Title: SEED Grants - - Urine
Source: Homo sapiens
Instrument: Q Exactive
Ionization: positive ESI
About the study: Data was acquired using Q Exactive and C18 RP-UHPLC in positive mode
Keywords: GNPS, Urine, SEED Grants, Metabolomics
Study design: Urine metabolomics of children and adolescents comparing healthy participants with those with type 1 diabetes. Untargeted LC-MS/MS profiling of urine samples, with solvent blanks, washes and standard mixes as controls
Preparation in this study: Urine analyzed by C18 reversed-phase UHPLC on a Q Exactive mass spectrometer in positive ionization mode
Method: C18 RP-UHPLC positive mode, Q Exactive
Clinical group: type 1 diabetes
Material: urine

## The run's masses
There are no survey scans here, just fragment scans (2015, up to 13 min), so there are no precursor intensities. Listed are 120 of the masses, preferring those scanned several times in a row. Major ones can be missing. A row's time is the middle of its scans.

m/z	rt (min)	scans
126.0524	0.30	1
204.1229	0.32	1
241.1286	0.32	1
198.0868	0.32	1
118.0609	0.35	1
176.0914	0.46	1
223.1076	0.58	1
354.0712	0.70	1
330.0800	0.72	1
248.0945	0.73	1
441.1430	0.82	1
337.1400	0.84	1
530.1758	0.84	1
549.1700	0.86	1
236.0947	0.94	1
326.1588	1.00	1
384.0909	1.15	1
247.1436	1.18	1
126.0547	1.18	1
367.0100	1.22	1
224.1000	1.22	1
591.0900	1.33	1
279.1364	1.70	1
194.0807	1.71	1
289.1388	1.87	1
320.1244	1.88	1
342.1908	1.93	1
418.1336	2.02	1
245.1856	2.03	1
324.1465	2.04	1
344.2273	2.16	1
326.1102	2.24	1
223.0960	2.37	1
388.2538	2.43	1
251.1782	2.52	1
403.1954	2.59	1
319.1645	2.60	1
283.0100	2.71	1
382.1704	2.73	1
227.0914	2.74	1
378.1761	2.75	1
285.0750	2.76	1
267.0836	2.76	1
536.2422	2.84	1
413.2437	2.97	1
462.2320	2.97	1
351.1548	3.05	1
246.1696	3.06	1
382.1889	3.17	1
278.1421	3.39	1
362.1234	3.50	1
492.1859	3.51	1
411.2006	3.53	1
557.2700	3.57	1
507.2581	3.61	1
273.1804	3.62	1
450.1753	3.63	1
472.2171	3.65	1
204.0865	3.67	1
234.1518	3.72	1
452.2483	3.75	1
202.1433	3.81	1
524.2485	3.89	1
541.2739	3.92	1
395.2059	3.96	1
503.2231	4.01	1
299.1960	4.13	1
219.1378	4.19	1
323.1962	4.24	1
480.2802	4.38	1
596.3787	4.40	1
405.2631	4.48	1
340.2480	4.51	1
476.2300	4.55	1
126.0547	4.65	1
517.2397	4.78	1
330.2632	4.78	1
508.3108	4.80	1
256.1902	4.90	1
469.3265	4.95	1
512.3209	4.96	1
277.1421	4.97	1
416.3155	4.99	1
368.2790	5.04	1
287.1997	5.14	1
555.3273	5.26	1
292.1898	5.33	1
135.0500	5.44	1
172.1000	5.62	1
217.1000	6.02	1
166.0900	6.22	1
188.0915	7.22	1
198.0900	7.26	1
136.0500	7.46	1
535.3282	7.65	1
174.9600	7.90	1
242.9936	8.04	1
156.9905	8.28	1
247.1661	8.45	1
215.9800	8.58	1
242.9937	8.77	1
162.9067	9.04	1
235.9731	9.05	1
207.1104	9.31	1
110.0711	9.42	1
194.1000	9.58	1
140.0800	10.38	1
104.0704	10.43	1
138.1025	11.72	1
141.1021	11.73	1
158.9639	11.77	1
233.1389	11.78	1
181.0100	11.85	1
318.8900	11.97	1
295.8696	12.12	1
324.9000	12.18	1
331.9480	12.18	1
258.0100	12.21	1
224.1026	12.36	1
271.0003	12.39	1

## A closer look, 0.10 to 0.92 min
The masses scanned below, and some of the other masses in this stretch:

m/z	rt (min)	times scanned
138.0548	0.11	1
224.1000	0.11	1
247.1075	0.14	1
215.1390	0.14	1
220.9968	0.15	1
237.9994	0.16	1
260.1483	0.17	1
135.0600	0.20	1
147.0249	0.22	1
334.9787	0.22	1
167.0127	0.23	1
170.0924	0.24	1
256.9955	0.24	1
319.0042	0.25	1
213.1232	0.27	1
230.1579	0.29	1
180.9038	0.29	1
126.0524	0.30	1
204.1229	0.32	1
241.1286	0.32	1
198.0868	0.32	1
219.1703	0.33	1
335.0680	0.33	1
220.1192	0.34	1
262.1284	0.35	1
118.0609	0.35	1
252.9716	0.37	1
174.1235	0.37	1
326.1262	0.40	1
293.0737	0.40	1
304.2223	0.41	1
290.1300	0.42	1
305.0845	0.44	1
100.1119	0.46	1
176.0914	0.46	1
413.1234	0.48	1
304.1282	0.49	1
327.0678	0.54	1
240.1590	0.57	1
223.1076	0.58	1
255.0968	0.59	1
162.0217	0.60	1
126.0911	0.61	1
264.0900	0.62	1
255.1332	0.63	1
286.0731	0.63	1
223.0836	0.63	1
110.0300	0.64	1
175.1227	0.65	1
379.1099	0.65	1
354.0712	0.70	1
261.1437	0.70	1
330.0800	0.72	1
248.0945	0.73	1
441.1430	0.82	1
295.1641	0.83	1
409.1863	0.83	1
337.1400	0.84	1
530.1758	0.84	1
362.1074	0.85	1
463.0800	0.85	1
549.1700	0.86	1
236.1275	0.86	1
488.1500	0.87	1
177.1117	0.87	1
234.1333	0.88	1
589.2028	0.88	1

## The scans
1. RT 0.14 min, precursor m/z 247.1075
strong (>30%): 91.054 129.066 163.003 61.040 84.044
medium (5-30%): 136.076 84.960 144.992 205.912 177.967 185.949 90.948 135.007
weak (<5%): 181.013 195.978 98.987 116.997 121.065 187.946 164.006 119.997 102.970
Likely Antineoplaston A10, O=C1CCC(NC(=O)Cc2ccccc2)C(=O)N1 or a close isomer (C13H14N2O3, [M+H]+). Confidence 0.79.
Assigned peaks:
- 84.044 = C4H6NO+
- 91.054 = C7H7+
- 129.066 = C5H9N2O2+
- 136.076 = C8H10NO+
Ranked candidates for C13H14N2O3 [M+H]+:
- Antineoplaston A10, O=C1CCC(NC(=O)Cc2ccccc2)C(=O)N1: 0.49
- O=C1CCC(NC(=O)C2=CC=CCC=C2)C(=O)N1: 0.04
- something else: 0.47

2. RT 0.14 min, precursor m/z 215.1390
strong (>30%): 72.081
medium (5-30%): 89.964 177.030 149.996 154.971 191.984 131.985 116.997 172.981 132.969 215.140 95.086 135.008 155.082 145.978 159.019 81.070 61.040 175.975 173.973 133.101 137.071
Ion formula probably C10H19N2O3+. A better scan would help confirm this. Much of the strong signal is not assigned to this ion.

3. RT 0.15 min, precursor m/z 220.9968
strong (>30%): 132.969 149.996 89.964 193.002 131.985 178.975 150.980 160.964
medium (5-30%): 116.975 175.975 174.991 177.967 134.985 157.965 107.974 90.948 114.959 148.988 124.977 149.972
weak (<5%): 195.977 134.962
Reads as inorganic or metal-containing ion. Confidence 0.80.

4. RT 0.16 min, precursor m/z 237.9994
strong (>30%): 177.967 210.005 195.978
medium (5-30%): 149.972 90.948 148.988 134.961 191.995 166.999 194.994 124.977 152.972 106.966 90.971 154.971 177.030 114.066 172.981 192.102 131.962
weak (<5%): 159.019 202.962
Reads as inorganic or metal-containing ion. Confidence 0.80.

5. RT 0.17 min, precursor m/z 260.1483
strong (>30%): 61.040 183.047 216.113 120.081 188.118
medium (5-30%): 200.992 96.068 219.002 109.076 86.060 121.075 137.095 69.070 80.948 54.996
Ion formula probably C12H22NO5+. The call may need more than this one scan. Much of the strong signal is not assigned to this ion.

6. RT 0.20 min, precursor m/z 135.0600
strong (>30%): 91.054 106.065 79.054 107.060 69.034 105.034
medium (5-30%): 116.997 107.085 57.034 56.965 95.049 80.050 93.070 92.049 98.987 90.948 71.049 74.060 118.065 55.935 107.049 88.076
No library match. Formula: undetermined. Low-mass fragments fit 88.076 C4H10NO+, 74.060 C3H8NO+, 71.049 C4H7O+, 57.034 C3H5O+.

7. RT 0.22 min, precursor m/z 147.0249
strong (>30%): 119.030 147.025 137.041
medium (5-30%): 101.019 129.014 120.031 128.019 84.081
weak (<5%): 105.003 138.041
Likely magnesium adduct ion: MgC2H7N2O4+. Confidence 0.55.

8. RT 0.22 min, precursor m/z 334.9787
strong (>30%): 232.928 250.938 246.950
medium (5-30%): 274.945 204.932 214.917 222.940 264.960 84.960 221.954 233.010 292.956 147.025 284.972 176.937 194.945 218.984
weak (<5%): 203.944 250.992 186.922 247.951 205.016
Reads as inorganic or metal-containing ion. Confidence 0.80.

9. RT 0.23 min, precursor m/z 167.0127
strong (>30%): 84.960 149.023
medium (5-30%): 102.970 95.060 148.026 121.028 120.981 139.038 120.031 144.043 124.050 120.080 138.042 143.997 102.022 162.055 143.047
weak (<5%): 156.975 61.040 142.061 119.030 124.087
Reads as inorganic or metal-containing ion. A better scan would help confirm this. Confidence 0.78.

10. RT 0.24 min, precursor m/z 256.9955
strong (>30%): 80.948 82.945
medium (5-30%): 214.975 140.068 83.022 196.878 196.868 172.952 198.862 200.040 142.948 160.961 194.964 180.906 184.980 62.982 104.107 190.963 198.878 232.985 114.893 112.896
Reads as inorganic or metal-containing ion. Confidence 0.65.

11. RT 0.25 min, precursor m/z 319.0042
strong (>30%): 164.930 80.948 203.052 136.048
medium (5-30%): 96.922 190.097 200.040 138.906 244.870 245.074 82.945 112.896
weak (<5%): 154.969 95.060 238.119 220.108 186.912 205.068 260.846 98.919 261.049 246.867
Reads as inorganic or metal-containing ion. A better scan would help confirm this. Confidence 0.78.

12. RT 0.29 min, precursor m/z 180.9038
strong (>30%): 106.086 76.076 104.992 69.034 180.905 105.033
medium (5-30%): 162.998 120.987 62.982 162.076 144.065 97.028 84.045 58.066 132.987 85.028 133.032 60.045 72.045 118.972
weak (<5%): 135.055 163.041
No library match. Formula: undetermined.

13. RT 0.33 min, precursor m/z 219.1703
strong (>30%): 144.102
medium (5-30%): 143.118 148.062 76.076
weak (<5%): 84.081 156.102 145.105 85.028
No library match. Ranked ion formulas (unconfirmed): C10H23N2O3+ 0.71. If C10H23N2O3+: peaks explained: 144.102 C7H14NO2+, 143.118 C7H15N2O+, 84.081 C5H10N+, 76.076 C3H10NO+.

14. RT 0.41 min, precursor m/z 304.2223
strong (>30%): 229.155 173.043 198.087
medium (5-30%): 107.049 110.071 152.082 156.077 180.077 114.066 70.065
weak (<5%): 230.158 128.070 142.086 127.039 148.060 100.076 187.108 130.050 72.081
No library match. Formula: undetermined. Low-mass fragments fit 114.066 C4H8N3O+, 70.065 C4H8N+.

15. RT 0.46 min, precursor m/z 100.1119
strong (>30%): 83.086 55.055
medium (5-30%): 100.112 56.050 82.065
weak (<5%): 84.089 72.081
Tentatively Cyclohexylamine, NC1CCCCC1 (C6H13N, [M+H]+). Confidence 0.59.
Assigned peaks:
- 55.055 = C4H7+ (loss of C2H7N)
- 56.050 = C3H6N+ (loss of C3H8)
- 83.086 = C6H11+ (loss of NH3)
- 100.112 = precursor
Ranked candidates for C6H13N [M+H]+:
- Cyclohexylamine, NC1CCCCC1: 0.59
- something else: 0.41

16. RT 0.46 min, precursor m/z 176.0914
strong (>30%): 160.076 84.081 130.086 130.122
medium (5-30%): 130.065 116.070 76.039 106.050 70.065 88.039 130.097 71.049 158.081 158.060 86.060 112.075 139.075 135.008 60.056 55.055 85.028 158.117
Ion C7H14NO4+, likely [M+H]+ of C7H13NO4; structure open. Confidence 0.98.
Assigned peaks:
- 55.055 = C4H7+
- 70.065 = C4H8N+
- 71.049 = C4H7O+
- 76.039 = C2H6NO2+
- 84.081 = C5H10N+ (loss of C2H4O4)
- 85.028 = C4H5O2+ (loss of C3H9NO2)
- 86.060 = C4H8NO+ (loss of C3H6O3)
- 88.039 = C3H6NO2+ (loss of C4H8O2)
- 106.050 = C3H8NO3+ (loss of C4H6O)
- 112.075 = C6H10NO+ (loss of CH2O2 + H2O)
- 116.070 = C5H10NO2+ (loss of C2H4O2)
- 130.086 = C6H12NO2+ (loss of CH2O2)
- 158.081 = C7H12NO3+ (loss of H2O)

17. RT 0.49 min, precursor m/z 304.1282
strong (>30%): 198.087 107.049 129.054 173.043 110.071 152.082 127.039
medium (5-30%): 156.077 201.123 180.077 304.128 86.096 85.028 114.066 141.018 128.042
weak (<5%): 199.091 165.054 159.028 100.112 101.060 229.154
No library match. Ranked ion formulas (unconfirmed): C15H18N3O4+ 0.73. Top candidate: [M+H]+ of C15H17N3O4. If C15H18N3O4+: fragments: 198.087 C8H12N3O3+, 180.077 C8H10N3O2+, 165.054 C9H9O3+, 156.077 C6H10N3O2+, 152.082 C7H10N3O+, 141.018 C6H5O4+, 129.054 C6H9O3+, 127.039 C6H7O3+, 114.066 C4H8N3O+, 110.071 C5H8N3+, 107.049 C7H7O+, 86.096 C5H12N+, 85.028 C4H5O2+.

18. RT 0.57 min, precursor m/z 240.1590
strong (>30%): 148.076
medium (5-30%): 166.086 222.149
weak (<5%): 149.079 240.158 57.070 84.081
[M+H]+ of C13H21NO3: Salbutamol, CC(C)(C)NCC(O)c1ccc(O)c(CO)c1. Much of the strong signal is not assigned to this ion.

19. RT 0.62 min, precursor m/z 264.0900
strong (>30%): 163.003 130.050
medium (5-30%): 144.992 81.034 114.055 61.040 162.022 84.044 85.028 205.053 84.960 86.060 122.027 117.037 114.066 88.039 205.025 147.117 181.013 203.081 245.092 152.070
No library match. Formula: undetermined. Low-mass fragments fit 147.117 C11H15+, 130.050 C5H8NO3+, 114.055 C5H8NO2+, 88.039 C3H6NO2+, 86.060 C4H8NO+, 85.028 C4H5O2+, 84.044 C4H6NO+, 81.034 C5H5O+.

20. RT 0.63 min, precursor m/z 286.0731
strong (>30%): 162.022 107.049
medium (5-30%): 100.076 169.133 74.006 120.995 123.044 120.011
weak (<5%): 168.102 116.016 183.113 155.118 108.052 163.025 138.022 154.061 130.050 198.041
Ion C12H16NO5S+, likely [M+H]+ of C12H15NO5S; structure open. Confidence 0.78.
Assigned peaks:
- 74.006 = C2H4NS+
- 100.076 = C5H10NO+
- 107.049 = C7H7O+
- 116.016 = C4H6NOS+
- 120.011 = C3H6NO2S+
- 120.995 = C3H5O3S+
- 123.044 = C7H7O2+
- 162.022 = C5H8NO3S+
- 168.102 = C9H14NO2+

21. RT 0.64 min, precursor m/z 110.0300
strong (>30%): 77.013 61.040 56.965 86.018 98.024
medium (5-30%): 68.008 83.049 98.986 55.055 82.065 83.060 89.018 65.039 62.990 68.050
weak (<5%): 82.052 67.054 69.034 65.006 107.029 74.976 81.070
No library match. Formula: undetermined.

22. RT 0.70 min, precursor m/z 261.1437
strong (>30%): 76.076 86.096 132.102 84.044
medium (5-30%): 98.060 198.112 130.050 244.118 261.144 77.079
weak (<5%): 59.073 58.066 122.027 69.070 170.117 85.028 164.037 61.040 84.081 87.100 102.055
Tentatively gamma-Glutamylleucine, CC(C)CC(NC(=O)CCC(N)C(=O)O)C(=O)O or a related isomer (C11H20N2O5, [M+H]+). Confidence 0.54.
Assigned peaks:
- 58.066 = C3H8N+
- 69.070 = C5H9+
- 76.076 = C3H10NO+
- 84.044 = C4H6NO+
- 86.096 = C5H12N+
- 98.060 = C5H8NO+
- 130.050 = C5H8NO3+
- 132.102 = C6H14NO2+
- 170.117 = C9H16NO2+ (loss of C2H5NO3)
- 198.112 = C10H16NO3+ (loss of CH5NO2)
- 244.118 = C11H18NO5+ (loss of NH3)
- 261.144 = precursor

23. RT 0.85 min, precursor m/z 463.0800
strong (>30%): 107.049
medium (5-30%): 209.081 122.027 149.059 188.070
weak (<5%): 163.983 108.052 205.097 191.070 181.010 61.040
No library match. Ranked ion formulas (unconfirmed): C20H19N2O9S+ 0.75. Top candidate: [M+H]+ of C20H18N2O9S. If C20H19N2O9S+: fragment formulas: 209.081 C11H13O4+, 188.070 C11H10NO2+, 149.059 C9H9O2+, 122.027 C3H8NO2S+, 107.049 C7H7O+.

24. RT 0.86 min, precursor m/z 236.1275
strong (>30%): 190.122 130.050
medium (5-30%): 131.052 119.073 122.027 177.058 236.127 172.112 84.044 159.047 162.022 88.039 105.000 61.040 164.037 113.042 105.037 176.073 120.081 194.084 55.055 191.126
Ion C13H18NO3+, likely [M+H]+ of C13H17NO3; structure open. Confidence 0.73.
Assigned peaks:
- 55.055 = C4H7+
- 84.044 = C4H6NO+
- 88.039 = C3H6NO2+
- 119.073 = C8H9N+•
- 120.081 = C8H10N+
- 130.050 = C5H8NO3+
- 172.112 = C12H14N+ (loss of CH2O2 + H2O)
- 190.122 = C12H16NO+ (loss of CH2O2)
- 236.127 = precursor

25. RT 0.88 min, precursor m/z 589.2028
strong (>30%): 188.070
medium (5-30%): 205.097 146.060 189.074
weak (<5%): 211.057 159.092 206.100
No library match. Formula: undetermined.

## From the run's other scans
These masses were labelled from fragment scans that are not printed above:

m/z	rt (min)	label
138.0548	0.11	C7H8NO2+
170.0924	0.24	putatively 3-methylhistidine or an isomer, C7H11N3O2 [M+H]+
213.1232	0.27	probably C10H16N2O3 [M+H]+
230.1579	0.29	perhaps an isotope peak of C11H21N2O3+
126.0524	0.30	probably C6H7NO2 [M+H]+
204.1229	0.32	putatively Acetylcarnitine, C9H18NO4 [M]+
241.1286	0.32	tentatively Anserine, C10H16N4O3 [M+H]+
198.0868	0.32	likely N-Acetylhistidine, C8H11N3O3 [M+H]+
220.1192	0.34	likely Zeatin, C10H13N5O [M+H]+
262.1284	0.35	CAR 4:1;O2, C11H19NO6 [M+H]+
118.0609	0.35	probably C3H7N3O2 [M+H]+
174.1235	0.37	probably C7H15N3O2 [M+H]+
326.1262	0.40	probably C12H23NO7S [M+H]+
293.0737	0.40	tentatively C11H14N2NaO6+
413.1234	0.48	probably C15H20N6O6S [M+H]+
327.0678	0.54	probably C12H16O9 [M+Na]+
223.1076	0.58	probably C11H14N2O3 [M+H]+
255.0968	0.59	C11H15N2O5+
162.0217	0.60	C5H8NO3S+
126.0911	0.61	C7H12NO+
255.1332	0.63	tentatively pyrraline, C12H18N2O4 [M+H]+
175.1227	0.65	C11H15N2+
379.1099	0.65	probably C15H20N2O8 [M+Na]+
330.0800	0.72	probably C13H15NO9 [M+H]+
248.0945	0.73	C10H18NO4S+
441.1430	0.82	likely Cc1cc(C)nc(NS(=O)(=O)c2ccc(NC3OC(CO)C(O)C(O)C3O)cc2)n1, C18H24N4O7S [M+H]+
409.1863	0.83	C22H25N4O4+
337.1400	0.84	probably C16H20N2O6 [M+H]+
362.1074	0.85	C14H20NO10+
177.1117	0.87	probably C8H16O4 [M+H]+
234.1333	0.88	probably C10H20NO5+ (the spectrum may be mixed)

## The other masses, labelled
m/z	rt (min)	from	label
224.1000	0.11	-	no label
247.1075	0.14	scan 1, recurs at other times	likely Antineoplaston A10 or an isomer, C13H14N2O3 [M+H]+ (perhaps background, or a peak's tail)
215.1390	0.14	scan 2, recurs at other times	tentatively C10H19N2O3+ (the spectrum may be mixed) (perhaps background, or a peak's tail)
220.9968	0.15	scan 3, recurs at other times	probably an inorganic or metal-containing ion (perhaps background, or a peak's tail)
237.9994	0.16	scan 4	probably an inorganic or metal-containing ion
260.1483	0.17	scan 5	tentatively C12H22NO5+ (the spectrum may be mixed)
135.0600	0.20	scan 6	no label
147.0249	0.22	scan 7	probably a magnesium adduct ion
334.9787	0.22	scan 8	probably an inorganic or metal-containing ion
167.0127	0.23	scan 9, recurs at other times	probably an inorganic or metal-containing ion (perhaps background, or a peak's tail)
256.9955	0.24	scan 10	probably an inorganic or metal-containing ion
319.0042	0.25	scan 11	probably an inorganic or metal-containing ion
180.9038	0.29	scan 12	no label
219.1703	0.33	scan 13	no label
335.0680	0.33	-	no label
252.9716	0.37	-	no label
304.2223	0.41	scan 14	no label
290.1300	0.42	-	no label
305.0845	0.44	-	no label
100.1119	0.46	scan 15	tentatively Cyclohexylamine, C6H13N [M+H]+, usually a lab contaminant
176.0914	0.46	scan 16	probably C7H13NO4 [M+H]+
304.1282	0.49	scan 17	no label
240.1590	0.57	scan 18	likely Salbutamol, C13H21NO3 [M+H]+ (the spectrum may be mixed)
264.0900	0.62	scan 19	no label
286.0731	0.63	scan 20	probably C12H15NO5S [M+H]+
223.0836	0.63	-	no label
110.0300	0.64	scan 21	no label
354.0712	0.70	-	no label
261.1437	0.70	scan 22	tentatively gamma-Glutamylleucine or an isomer, C11H20N2O5 [M+H]+
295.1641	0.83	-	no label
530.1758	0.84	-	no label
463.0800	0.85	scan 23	no label
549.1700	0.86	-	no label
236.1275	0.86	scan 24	probably C13H17NO3 [M+H]+
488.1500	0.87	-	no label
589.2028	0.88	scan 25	no label